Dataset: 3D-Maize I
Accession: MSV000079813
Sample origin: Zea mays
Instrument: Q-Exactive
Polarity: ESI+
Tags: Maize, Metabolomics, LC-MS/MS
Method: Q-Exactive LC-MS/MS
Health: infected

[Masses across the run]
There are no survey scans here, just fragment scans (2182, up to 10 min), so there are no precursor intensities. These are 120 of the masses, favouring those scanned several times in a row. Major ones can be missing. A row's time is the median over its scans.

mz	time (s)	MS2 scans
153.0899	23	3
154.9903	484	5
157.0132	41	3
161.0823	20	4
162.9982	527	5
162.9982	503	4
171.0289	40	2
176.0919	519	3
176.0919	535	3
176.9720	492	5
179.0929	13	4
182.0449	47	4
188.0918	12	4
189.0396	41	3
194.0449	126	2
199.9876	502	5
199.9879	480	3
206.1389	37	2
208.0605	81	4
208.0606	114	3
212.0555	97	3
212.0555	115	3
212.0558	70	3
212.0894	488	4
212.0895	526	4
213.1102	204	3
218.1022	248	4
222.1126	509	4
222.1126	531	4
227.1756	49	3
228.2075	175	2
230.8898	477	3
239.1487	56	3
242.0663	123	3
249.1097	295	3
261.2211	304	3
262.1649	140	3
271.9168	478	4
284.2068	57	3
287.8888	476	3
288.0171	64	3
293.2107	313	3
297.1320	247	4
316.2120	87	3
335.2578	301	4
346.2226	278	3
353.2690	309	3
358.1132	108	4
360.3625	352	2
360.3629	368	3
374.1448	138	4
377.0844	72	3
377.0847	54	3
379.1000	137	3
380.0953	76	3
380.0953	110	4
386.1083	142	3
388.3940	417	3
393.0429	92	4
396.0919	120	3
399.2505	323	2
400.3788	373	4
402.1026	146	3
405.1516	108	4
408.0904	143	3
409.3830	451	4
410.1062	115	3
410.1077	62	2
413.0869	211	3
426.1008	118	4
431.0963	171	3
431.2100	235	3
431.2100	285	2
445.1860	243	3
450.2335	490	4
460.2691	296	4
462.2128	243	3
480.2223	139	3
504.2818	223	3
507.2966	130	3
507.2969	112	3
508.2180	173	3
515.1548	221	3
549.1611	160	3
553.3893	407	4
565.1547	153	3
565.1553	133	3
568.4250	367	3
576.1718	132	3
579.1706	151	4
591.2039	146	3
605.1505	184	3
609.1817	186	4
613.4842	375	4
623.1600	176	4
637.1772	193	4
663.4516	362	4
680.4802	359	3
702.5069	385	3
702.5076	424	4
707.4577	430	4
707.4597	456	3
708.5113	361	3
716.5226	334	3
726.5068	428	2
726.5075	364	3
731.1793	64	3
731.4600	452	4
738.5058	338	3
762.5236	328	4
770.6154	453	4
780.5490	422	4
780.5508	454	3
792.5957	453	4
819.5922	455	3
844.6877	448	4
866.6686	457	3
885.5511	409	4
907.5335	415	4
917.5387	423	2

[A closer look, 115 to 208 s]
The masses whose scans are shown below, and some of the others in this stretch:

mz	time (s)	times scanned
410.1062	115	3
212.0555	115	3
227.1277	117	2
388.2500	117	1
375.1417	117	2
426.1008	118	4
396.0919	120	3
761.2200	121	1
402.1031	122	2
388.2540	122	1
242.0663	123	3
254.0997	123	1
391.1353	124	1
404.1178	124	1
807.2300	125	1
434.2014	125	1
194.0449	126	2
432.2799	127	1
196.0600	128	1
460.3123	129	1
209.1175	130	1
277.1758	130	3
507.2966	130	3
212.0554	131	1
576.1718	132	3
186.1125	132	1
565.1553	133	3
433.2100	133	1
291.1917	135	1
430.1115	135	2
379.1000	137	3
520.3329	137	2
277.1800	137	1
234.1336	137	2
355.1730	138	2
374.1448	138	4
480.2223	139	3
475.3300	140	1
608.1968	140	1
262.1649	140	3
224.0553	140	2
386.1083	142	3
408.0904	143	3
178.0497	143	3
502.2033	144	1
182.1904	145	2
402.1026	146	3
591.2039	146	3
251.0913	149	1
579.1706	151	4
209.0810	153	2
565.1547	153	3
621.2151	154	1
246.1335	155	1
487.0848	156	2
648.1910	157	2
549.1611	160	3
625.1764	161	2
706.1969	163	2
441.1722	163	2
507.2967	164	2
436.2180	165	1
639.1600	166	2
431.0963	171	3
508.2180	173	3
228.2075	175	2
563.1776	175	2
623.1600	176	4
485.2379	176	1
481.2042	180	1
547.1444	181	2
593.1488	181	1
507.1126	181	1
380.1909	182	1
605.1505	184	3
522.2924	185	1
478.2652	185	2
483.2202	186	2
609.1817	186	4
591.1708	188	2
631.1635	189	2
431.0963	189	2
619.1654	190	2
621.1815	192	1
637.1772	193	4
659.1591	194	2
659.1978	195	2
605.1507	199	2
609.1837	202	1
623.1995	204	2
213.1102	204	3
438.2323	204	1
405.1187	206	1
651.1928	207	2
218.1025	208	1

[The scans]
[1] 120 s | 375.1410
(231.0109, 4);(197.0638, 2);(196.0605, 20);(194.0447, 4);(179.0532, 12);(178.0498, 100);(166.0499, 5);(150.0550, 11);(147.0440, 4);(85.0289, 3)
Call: Ion formula C15H23N2O9+; adduct and structure open.
Fragment ions:
- 147.0440 = C9H7O2+
- 150.0550 = C8H8NO2+
- 166.0499 = C8H8NO3+
- 178.0498 = C9H8NO3+ (loss of C6H15NO6)
- 194.0447 = C9H8NO4+ (loss of C6H15NO5)
- 196.0605 = C9H10NO4+ (loss of C6H13NO5)

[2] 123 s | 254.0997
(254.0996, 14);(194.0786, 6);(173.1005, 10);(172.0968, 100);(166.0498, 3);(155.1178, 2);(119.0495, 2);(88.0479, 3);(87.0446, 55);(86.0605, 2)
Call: Tentatively 2-[acetyl(2-acetyloxyethyl)amino]ethyl acetate, CC(=O)OCCN(CCOC(C)=O)C(C)=O (C10H17NO5, [M+Na]+). Likely class: Carboxylic acids and derivatives.
Possible structures for C10H17NO5 [M+Na]+ (probability):
- 2-[acetyl(2-acetyloxyethyl)amino]ethyl acetate, CC(=O)OCCN(CCOC(C)=O)C(C)=O: 0.64
- none of these: 0.36
Fragment ions:
- 87.0446 = C4H7O2+ (loss of C6H10NNaO3)
- 172.0968 = C8H14NO3+ (loss of C2H3NaO2)
- 194.0786 = C8H13NNaO3+ (loss of C2H4O2)
- 254.0996 = precursor

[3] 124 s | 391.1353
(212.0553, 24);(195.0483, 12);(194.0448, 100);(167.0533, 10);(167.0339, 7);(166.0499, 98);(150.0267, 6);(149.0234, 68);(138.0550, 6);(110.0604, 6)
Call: Likely DIMBOA + O-Hex, COc1ccc2c(c1)OC(OC1OC(CO)C(O)C(O)C1O)C(=O)N2O or a close isomer (C15H19NO10, [M+NH4]+). Likely class: Organooxygen compounds.
Fragment ions:
- 110.0604 = C6H8NO+
- 138.0550 = C7H8NO2+
- 149.0234 = C8H5O3+
- 166.0499 = C8H8NO3+
- 167.0339 = C8H7O4+
- 194.0448 = C9H8NO4+ (loss of C6H15NO6)
- 212.0553 = C9H10NO5+ (loss of C6H13NO5)

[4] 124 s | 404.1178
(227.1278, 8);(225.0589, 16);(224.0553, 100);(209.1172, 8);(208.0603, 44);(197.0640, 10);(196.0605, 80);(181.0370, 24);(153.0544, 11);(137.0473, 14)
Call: [M+H]+ of C16H21NO11; a weak lead is COc1ccc2c(c1OC)OC(OC1OC(CO)C(O)C(O)C1O)C(=O)N2O or something close to it. Likely class: Organooxygen compounds.
Fragment ions:
- 137.0473 = C7H7NO2+•
- 153.0544 = C8H9O3+
- 181.0370 = C8H7NO4+•
- 196.0605 = C9H10NO4+
- 208.0603 = C10H10NO4+ (loss of C6H12O7)
- 209.1172 = C12H17O3+ (loss of C4H5NO8)
- 224.0553 = C10H10NO5+ (loss of C6H12O6)
- 227.1278 = C12H19O4+ (loss of C4H3NO7)

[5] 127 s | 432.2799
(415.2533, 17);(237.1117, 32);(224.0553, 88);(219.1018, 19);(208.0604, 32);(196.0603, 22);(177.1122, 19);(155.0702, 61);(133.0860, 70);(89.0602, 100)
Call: Ion formula C18H42NO10+; adduct and structure open. This scan alone may not settle the call.
Fragment ions:
- 89.0602 = C4H9O2+
- 133.0860 = C6H13O3+
- 155.0702 = C8H11O3+
- 177.1122 = C8H17O4+
- 196.0603 = C9H10NO4+
- 219.1018 = C13H15O3+
- 237.1117 = C13H17O4+
- 415.2533 = C18H39O10+ (loss of NH3)

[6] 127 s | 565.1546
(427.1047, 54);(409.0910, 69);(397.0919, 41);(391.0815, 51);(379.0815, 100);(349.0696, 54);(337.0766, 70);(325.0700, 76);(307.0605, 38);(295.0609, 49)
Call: Ion formula C26H29O14+; adduct and structure open.

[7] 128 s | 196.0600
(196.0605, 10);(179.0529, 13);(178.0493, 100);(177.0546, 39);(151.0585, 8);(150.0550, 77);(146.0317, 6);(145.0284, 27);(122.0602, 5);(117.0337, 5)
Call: Best ion formula, uncertain: C9H10NO4+.
Fragment ions:
- 117.0337 = C8H5O+ (loss of CH5NO3)
- 122.0602 = C7H8NO+ (loss of C2H2O3)
- 150.0550 = C8H8NO2+ (loss of CH2O2)
- 178.0493 = C9H8NO3+ (loss of H2O)
- 196.0605 = precursor

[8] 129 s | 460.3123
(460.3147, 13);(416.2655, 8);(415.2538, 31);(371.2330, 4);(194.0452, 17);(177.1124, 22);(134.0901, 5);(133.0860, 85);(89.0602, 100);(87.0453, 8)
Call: Tentatively PEG-10EO, CCOCCOCCOCCOCCOCCOCCOCCOCCOCCO (C20H42O10, [M+NH4]+). Likely class: Organooxygen compounds.
Possible structures for C20H42O10 [M+NH4]+ (probability):
- PEG-10EO, CCOCCOCCOCCOCCOCCOCCOCCOCCOCCO: 0.54
- none of these: 0.46
Fragment ions:
- 89.0602 = C4H9O2+
- 133.0860 = C6H13O3+
- 177.1124 = C8H17O4+
- 415.2538 = C18H39O10+ (loss of C2H7N)
- 460.3147 = precursor

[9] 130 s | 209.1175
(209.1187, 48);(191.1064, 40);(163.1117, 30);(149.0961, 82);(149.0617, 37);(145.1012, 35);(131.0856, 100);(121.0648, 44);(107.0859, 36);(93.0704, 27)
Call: Ion formula C12H17O3+; adduct and structure open.
Fragment ions:
- 93.0704 = C7H9+ (loss of C5H8O3)
- 107.0859 = C8H11+ (loss of C4H6O3)
- 121.0648 = C8H9O+ (loss of C4H8O2)
- 131.0856 = C10H11+ (loss of C2H6O3)
- 145.1012 = C11H13+ (loss of CH2O2 + H2O)
- 149.0961 = C10H13O+ (loss of C2H4O2)
- 163.1117 = C11H15O+ (loss of CH2O2)
- 191.1064 = C12H15O2+ (loss of H2O)
- 209.1187 = precursor

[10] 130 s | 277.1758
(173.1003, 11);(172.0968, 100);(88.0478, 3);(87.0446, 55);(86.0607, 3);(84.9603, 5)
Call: Best ion formula, uncertain: C12H25N2O5+.
Fragment ions:
- 87.0446 = C4H7O2+ (loss of C8H18N2O3)
- 172.0968 = C8H14NO3+ (loss of C4H11NO2)

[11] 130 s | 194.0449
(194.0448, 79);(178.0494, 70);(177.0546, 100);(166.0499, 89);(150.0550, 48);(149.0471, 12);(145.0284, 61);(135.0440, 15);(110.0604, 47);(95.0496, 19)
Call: Ion formula C9H8NO4+; adduct and structure open.

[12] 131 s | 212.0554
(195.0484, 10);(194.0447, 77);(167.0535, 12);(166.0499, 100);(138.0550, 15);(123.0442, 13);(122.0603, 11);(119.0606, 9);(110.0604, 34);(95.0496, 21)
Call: [M+H]+ of C9H9NO5, probably DIMBOA, COc1ccc2c(c1)OC(O)C(=O)N2O. Likely class: Benzoxazines.
Possible structures for C9H9NO5 [M+H]+ (probability):
- DIMBOA, COc1ccc2c(c1)OC(O)C(=O)N2O: 0.79
- none of these: 0.21
Fragment ions:
- 95.0496 = C6H7O+ (loss of C3H3NO4)
- 110.0604 = C6H8NO+ (loss of C3H2O4)
- 122.0603 = C7H8NO+ (loss of C2H2O4)
- 123.0442 = C7H7O2+ (loss of C2H3NO3)
- 138.0550 = C7H8NO2+ (loss of C2H2O3)
- 166.0499 = C8H8NO3+ (loss of CH2O2)
- 194.0447 = C9H8NO4+ (loss of H2O)

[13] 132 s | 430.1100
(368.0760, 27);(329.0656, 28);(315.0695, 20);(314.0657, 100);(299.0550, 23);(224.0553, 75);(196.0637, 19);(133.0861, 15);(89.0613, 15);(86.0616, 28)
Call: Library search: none. Tentative formulas, best first: C17H24N3O6S2+, score 0.38. Low-mass fragments fit 133.0861 C6H13O3+.

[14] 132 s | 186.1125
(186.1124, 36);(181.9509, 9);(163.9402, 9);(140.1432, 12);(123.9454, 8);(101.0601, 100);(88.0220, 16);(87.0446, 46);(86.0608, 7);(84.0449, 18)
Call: Best ion formula, uncertain: C9H16NO3+.
Fragment ions:
- 84.0449 = C4H6NO+ (loss of C5H10O2)
- 86.0608 = C4H8NO+ (loss of C5H8O2)
- 87.0446 = C4H7O2+ (loss of C5H9NO)
- 101.0601 = C5H9O2+ (loss of C4H7NO)
- 186.1124 = precursor

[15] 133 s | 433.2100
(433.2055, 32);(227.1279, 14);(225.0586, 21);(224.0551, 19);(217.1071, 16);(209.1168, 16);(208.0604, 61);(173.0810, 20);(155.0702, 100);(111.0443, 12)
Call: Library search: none. No confident formula. Low-mass fragments fit 155.0702 C8H11O3+, 111.0443 C6H7O2+.

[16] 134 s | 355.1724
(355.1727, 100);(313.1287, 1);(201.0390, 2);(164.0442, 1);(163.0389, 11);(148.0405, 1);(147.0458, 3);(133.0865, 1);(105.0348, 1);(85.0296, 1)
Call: Likely formula C16H28O7 ([M+Na]+, ion C16H28NaO7+).
Fragment ions:
- 133.0865 = C6H13O3+
- 163.0389 = C9H7O3+
- 201.0390 = C8H9O6+
- 355.1727 = precursor

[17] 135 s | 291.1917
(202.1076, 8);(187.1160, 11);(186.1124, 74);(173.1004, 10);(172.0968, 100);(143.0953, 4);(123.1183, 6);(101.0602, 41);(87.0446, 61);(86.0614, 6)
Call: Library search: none. Tentative formulas, best first: C13H27N2O5+, score 0.66. If right, neutral C13H26N2O5, [M+H]+. If C13H27N2O5+: fragment formulas: 202.1076 C9H16NO4+, 186.1124 C9H16NO3+, 172.0968 C8H14NO3+, 101.0602 C5H9O2+, 87.0446 C4H7O2+.

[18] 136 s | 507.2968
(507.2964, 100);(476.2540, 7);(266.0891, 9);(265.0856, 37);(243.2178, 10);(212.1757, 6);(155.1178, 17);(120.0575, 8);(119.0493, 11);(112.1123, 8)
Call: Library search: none. Tentative formulas, best first: C29H39N4O4+, score 0.13. Low-mass fragments fit 155.1178 C8H15N2O+, 112.1123 C7H14N+.

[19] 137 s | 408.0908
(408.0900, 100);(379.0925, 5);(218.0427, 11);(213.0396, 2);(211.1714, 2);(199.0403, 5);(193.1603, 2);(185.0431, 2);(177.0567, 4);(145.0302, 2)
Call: Best ion formula, uncertain: C16H19NNaO10+. This scan alone may not settle the call.
Fragment ions:
- 185.0431 = C6H10NaO5+
- 199.0403 = C12H7O3+
- 213.0396 = C9H9O6+ (loss of C7H10NNaO4)
- 218.0427 = C9H9NNaO4+ (loss of C7H10O6)
- 408.0900 = precursor

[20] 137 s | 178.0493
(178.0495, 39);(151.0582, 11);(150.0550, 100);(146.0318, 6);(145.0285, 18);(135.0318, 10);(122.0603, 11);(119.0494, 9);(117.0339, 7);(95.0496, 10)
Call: Likely formula C9H7NO3 ([M+H]+, ion C9H8NO3+).
Possible structures for C9H7NO3 [M+H]+ (probability):
- 5-Methoxyisatin, COc1ccc2c(c1)C(=O)C(=O)N2: 0.18
- none of these: 0.82
Fragment ions:
- 95.0496 = C6H7O+ (loss of C3HNO2)
- 117.0339 = C8H5O+ (loss of CH3NO2)
- 119.0494 = C8H7O+ (loss of CHNO2)
- 122.0603 = C7H8NO+ (loss of C2O2)
- 150.0550 = C8H8NO2+ (loss of CO)
- 178.0495 = precursor

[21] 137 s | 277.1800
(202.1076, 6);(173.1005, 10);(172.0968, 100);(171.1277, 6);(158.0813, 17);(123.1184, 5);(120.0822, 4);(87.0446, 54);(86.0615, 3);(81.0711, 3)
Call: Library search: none. No confident formula. Low-mass fragments fit 87.0446 C4H7O2+.

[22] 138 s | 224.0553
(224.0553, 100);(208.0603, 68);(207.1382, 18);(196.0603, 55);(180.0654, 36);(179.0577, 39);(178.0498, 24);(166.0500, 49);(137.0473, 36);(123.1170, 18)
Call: Ion formula C10H10NO5+; adduct and structure open.
Fragment ions:
- 137.0473 = C7H7NO2+•
- 166.0500 = C8H8NO3+ (loss of C2H2O2)
- 178.0498 = C9H8NO3+ (loss of CH2O2)
- 179.0577 = C9H9NO3+•
- 180.0654 = C9H10NO3+ (loss of CO2)
- 196.0603 = C9H10NO4+ (loss of CO)
- 224.0553 = precursor

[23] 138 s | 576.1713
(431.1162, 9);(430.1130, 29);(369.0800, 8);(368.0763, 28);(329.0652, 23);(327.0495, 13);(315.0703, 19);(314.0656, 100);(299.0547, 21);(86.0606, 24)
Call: Best ion formula, uncertain: C27H30NO13+. This ion alone may not settle the call.
Fragment ions:
- 86.0606 = C4H8NO+
- 299.0547 = C16H11O6+
- 314.0656 = C16H12NO6+
- 327.0495 = C17H11O7+
- 329.0652 = C17H13O7+
- 368.0763 = C19H14NO7+
- 430.1130 = C21H20NO9+ (loss of C6H10O4)

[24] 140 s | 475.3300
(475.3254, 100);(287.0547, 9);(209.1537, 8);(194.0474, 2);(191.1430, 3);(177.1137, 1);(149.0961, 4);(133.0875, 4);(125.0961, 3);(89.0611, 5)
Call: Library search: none. No confident formula. Low-mass fragments fit 149.0961 C10H13O+, 125.0961 C8H13O+.

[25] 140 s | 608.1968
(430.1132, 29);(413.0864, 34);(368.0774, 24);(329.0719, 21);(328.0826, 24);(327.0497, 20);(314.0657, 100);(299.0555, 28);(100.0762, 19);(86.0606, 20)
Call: Likely formula C28H33NO14 ([M+H]+, ion C28H34NO14+). This scan alone may not settle the call.
Fragment ions:
- 86.0606 = C4H8NO+
- 100.0762 = C5H10NO+
- 299.0555 = C16H11O6+
- 314.0657 = C16H12NO6+
- 327.0497 = C17H11O7+
- 328.0826 = C17H14NO6+
- 329.0719 = C10H17O12+
- 368.0774 = C19H14NO7+
- 413.0864 = C21H17O9+ (loss of C7H17NO5)
- 430.1132 = C21H20NO9+ (loss of C7H14O5)

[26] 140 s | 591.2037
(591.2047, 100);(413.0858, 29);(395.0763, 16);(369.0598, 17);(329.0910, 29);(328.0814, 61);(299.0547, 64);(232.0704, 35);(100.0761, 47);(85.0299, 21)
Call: Best ion formula, uncertain: C27H36NaO13+. This scan alone may not settle the call.

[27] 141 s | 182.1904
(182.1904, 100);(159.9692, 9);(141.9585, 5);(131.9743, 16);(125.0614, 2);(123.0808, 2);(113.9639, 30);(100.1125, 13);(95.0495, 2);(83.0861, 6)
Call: Ion formula C12H24N+; adduct and structure open.

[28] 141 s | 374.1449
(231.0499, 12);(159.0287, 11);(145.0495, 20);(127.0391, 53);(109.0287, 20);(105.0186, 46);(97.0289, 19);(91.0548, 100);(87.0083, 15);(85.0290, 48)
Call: [M+NH4]+ of C16H20O9; a weak lead is O=C(O)CC(=O)OCC1OC(OCc2ccccc2)C(O)C(O)C1O or something close to it. Likely class: Organooxygen compounds.
Fragment ions:
- 85.0290 = C4H5O2+
- 87.0083 = C3H3O3+
- 91.0548 = C7H7+
- 97.0289 = C5H5O2+
- 105.0186 = C3H5O4+
- 109.0287 = C6H5O2+
- 127.0391 = C6H7O3+
- 145.0495 = C6H9O4+
- 159.0287 = C6H7O5+
- 231.0499 = C9H11O7+ (loss of C7H13NO2)

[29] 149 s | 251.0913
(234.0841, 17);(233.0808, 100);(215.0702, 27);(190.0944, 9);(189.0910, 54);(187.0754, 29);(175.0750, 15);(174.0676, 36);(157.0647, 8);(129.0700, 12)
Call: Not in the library, but it fragments like Pyrenochaetic acid C 120095 (CCCC(=O)c1c(C)cc(C(=O)O)cc1OC) offset by +13.9793 = +O -H2. So [M+H]+ of C13H14O5. The link is tentative.
Fragment ions:
- 129.0700 = C10H9+ (loss of C3H6O5)
- 157.0647 = C11H9O+ (loss of C2H6O4)
- 174.0676 = C11H10O2+•
- 175.0750 = C11H11O2+ (loss of C2H4O3)
- 187.0754 = C12H11O2+ (loss of CH2O2 + H2O)
- 189.0910 = C12H13O2+ (loss of CH2O3)
- 215.0702 = C13H11O3+ (loss of 2 H2O)
- 233.0808 = C13H13O4+ (loss of H2O)

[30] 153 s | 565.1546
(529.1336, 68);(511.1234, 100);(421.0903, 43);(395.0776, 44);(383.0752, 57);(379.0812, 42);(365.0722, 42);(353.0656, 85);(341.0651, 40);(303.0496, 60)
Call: Likely formula C26H28O14 ([M+H]+, ion C26H29O14+). Likely class: Flavonoids.
Fragment ions:
- 303.0496 = C15H11O7+
- 341.0651 = C18H13O7+
- 353.0656 = C19H13O7+
- 365.0722 = C13H17O12+
- 511.1234 = C26H23O11+ (loss of 3 H2O)
- 529.1336 = C26H25O12+ (loss of 2 H2O)

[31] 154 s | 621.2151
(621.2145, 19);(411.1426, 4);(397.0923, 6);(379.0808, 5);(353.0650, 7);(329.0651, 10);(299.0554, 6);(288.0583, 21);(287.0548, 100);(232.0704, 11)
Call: Likely formula C28H38O14 ([M+Na]+, ion C28H38NaO14+).
Fragment ions:
- 232.0704 = C11H13NaO4+•
- 287.0548 = C15H11O6+
- 299.0554 = C16H11O6+
- 329.0651 = C17H13O7+
- 353.0650 = C17H14NaO7+
- 411.1426 = C21H24NaO7+
- 621.2145 = precursor

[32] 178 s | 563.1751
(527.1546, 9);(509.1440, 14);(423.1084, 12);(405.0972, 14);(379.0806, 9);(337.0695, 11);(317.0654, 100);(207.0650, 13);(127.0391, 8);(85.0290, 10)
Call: Likely formula C27H30O13 ([M+H]+, ion C27H31O13+).
Fragment ions:
- 85.0290 = C4H5O2+
- 127.0391 = C6H7O3+
- 207.0650 = C11H11O4+
- 317.0654 = C16H13O7+
- 509.1440 = C27H25O10+ (loss of 3 H2O)
- 527.1546 = C27H27O11+ (loss of 2 H2O)

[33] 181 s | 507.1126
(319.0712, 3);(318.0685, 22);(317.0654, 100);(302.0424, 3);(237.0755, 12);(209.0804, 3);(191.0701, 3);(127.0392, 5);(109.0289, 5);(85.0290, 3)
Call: Likely formula C23H22O13 ([M+H]+, ion C23H23O13+). Likely class: Flavonoids.
Fragment ions:
- 109.0289 = C6H5O2+
- 127.0392 = C6H7O3+
- 237.0755 = C12H13O5+
- 317.0654 = C16H13O7+ (loss of C7H10O6)

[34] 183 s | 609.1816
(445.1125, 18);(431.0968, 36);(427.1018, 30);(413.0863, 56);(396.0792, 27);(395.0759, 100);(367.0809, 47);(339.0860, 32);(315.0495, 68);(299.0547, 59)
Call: Tentative: Diosmin (C28H32O15, [M+H]+), COc1ccc(-c2cc(=O)c3c(O)cc(OC4OC(COC5OC(C)C(O)C(O)C5O)C(O)C(O)C4O)cc3o2)cc1O, or a close isomer. Belongs to Phenylpropanoids and polyketides > Flavonoids.
Fragment ions:
- 339.0860 = C19H15O6+
- 367.0809 = C20H15O7+
- 413.0863 = C21H17O9+ (loss of C7H16O6)
- 431.0968 = C21H19O10+ (loss of C7H14O5)
- 445.1125 = C22H21O10+ (loss of C6H12O5)

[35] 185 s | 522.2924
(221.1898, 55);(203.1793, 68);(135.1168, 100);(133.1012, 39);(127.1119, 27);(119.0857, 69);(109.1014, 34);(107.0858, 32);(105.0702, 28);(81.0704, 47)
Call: Likely formula C24H40O11 ([M+NH4]+, ion C24H44NO11+).
Fragment ions:
- 81.0704 = C6H9+
- 105.0702 = C8H9+
- 107.0858 = C8H11+
- 109.1014 = C8H13+
- 119.0857 = C9H11+
- 127.1119 = C8H15O+
- 133.1012 = C10H13+
- 135.1168 = C10H15+
- 203.1793 = C15H23+
- 221.1898 = C15H25O+

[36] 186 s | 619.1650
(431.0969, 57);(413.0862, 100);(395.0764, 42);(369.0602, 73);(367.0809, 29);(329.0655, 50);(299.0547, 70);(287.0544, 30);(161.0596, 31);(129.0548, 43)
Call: Likely formula C29H30O15 ([M+H]+, ion C29H31O15+). Likely class: Flavonoids.
Possible structures for C29H30O15 [M+H]+ (probability):
- CC(=O)OC1C(O)C(C)OC(OC2C(=O)C(O)C(C)OC2c2c(O)cc3oc(-c4ccc(O)c(O)c4)cc(=O)c3c2O)C1O (in silico): 0.12
- CC(=O)OC1C(C)OC(OC2C(=O)C(O)C(C)OC2c2c(O)cc3oc(-c4ccc(O)c(O)c4)cc(=O)c3c2O)C(O)C1O (in silico): 0.03
- none of these: 0.85
Fragment ions:
- 129.0548 = C6H9O3+
- 161.0596 = C10H9O2+
- 299.0547 = C16H11O6+
- 329.0655 = C17H13O7+
- 367.0809 = C20H15O7+
- 369.0602 = C19H13O8+
- 395.0764 = C21H15O8+
- 413.0862 = C21H17O9+
- 431.0969 = C21H19O10+ (loss of C8H12O5)

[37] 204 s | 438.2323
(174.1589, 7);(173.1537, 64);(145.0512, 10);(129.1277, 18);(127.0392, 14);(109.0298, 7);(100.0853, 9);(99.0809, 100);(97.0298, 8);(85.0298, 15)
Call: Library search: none. No confident formula. Low-mass fragments fit 173.1537 C10H21O2+, 145.0512 C7H5N4+, 129.1277 C8H17O+, 127.0392 C6H7O3+, 99.0809 C6H11O+.

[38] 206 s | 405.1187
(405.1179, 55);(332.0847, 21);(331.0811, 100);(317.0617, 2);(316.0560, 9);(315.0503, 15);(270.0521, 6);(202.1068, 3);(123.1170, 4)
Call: Likely formula C20H20O9 ([M+H]+, ion C20H21O9+). Likely class: Flavonoids.
Fragment ions:
- 315.0503 = C16H11O7+ (loss of C4H10O2)
- 331.0811 = C17H15O7+ (loss of C3H6O2)
- 405.1179 = precursor

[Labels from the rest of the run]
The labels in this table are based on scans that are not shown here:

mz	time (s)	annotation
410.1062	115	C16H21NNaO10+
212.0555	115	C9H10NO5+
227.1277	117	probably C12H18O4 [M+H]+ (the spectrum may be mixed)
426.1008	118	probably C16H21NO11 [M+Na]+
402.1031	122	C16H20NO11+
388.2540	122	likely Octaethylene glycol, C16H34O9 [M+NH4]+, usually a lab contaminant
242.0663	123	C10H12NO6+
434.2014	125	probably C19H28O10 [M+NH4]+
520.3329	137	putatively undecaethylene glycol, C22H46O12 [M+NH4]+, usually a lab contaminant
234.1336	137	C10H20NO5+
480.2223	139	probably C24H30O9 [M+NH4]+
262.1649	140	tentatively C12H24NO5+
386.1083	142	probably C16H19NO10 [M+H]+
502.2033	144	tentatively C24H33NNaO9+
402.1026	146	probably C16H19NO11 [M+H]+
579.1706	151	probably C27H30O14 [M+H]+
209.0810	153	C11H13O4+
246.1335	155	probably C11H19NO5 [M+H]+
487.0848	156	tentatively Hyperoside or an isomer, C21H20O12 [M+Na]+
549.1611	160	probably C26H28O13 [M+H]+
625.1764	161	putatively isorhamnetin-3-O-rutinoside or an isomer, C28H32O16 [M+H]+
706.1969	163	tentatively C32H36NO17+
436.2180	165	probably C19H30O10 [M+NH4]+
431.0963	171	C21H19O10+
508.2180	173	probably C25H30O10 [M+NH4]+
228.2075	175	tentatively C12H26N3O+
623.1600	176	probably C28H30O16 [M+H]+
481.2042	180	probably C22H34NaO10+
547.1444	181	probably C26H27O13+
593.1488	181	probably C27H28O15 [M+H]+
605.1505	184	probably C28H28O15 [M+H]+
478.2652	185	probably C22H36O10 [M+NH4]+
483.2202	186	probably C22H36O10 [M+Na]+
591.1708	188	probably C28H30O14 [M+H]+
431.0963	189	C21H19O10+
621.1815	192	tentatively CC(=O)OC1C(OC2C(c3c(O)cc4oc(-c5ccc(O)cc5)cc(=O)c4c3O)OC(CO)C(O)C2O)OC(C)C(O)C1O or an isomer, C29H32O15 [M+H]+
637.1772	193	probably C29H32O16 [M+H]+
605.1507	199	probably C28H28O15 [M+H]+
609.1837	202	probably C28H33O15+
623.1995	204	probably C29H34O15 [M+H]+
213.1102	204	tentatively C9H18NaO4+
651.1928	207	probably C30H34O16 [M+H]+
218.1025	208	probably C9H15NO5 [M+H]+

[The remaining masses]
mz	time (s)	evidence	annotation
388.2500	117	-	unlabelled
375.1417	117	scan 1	C15H23N2O9+
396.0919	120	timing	probably [M+Na]+ of the molecule that gives 391.1353 (likely DIMBOA + O-Hex or an isomer)
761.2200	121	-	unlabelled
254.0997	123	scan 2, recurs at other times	tentatively 2-[acetyl(2-acetyloxyethyl)amino]ethyl acetate, C10H17NO5 [M+Na]+, usually a lab contaminant (perhaps background, or a peak's tail)
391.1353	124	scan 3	likely DIMBOA + O-Hex or an isomer, C15H19NO10 [M+NH4]+
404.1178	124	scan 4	tentatively COc1ccc2c(c1OC)OC(OC1OC(CO)C(O)C(O)C1O)C(=O)N2O or an isomer, C16H21NO11 [M+H]+
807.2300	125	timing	probably [2M+H]+ of the molecule that gives 404.1178 (C16H21NO11)
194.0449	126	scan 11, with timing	probably [M+H-H2O]+ of the molecule that gives 212.0554 (likely DIMBOA)
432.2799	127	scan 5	probably C18H42NO10+
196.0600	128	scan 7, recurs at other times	tentatively C9H10NO4+ (perhaps background, or a peak's tail)
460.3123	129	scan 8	tentatively PEG-10EO, C20H42O10 [M+NH4]+, usually a lab contaminant
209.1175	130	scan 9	C12H17O3+
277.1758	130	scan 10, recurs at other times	tentatively C12H25N2O5+ (perhaps background, or a peak's tail)
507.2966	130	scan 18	unlabelled
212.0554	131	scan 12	likely DIMBOA, C9H9NO5 [M+H]+
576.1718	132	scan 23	tentatively C27H30NO13+
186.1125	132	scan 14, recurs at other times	tentatively C9H16NO3+ (perhaps background, or a peak's tail)
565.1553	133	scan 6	probably C26H29O14+
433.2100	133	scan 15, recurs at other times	unlabelled (perhaps background, or a peak's tail)
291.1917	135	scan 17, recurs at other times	unlabelled (perhaps background, or a peak's tail)
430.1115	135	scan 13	unlabelled
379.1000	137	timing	probably [M+Na]+ of the molecule that gives 374.1448 (tentatively O=C(O)CC(=O)OCC1OC(OCc2ccccc2)C(O)C(O)C1O or an isomer)
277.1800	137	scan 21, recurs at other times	unlabelled (perhaps background, or a peak's tail)
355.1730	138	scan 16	probably C16H28O7 [M+Na]+
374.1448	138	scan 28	tentatively O=C(O)CC(=O)OCC1OC(OCc2ccccc2)C(O)C(O)C1O or an isomer, C16H20O9 [M+NH4]+
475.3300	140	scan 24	unlabelled
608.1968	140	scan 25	probably C28H33NO14 [M+H]+
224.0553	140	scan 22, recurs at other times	C10H10NO5+ (perhaps background, or a peak's tail)
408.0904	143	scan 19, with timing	probably [M+Na]+ of the molecule that gives 386.1083 (C16H19NO10)
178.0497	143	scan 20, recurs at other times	probably C9H7NO3 [M+H]+ (perhaps background, or a peak's tail)
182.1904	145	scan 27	probably C12H24N+
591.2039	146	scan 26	tentatively C27H36NaO13+
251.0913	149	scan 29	probably C13H14O5 [M+H]+
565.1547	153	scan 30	probably C26H28O14 [M+H]+
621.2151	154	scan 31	probably C28H38O14 [M+Na]+
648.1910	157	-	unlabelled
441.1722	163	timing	probably [M+Na]+ of the molecule that gives 436.2180 (C19H30O10)
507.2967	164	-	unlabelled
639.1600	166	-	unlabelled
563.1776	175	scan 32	probably C27H30O13 [M+H]+
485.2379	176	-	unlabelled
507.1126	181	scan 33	probably C23H22O13 [M+H]+
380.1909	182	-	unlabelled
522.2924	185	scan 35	probably C24H40O11 [M+NH4]+
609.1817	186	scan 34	tentatively Diosmin or an isomer, C28H32O15 [M+H]+
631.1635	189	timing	probably [M+Na]+ of the molecule that gives 609.1817 (tentatively Diosmin or an isomer)
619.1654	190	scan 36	probably C29H30O15 [M+H]+
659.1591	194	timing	probably [M+Na]+ of the molecule that gives 637.1772 (C29H32O16)
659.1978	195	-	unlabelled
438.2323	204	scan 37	unlabelled
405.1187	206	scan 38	probably C20H20O9 [M+H]+

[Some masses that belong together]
- At 124 s, 2 masses probably come from one molecule, likely DIMBOA + O-Hex or an isomer (C15H19NO10): 391.1353 [M+NH4]+ and 396.0919 [M+Na]+.
- At 124 s, 2 masses probably come from one molecule, tentatively COc1ccc2c(c1OC)OC(OC1OC(CO)C(O)C(O)C1O)C(=O)N2O or an isomer (C16H21NO11): 404.1178 [M+H]+ and 807.2300 [2M+H]+.
- At 131 s, 2 masses probably come from one molecule, likely DIMBOA (C9H9NO5): 212.0554 [M+H]+ and 194.0449 [M+H-H2O]+.
- At 138 s, 2 masses probably come from one molecule, tentatively O=C(O)CC(=O)OCC1OC(OCc2ccccc2)C(O)C(O)C1O or an isomer (C16H20O9): 374.1448 [M+NH4]+ and 379.1000 [M+Na]+.
- At 142 s, 2 masses probably come from one molecule, C16H19NO10: 386.1083 [M+H]+ and 408.0904 [M+Na]+.
- At 165 s, 2 masses probably come from one molecule, C19H30O10: 436.2180 [M+NH4]+ and 441.1722 [M+Na]+.
- At 186 s, 2 masses probably come from one molecule, tentatively Diosmin or an isomer (C28H32O15): 609.1817 [M+H]+ and 631.1635 [M+Na]+.
- At 193 s, 2 masses probably come from one molecule, C29H32O16: 637.1772 [M+H]+ and 659.1591 [M+Na]+.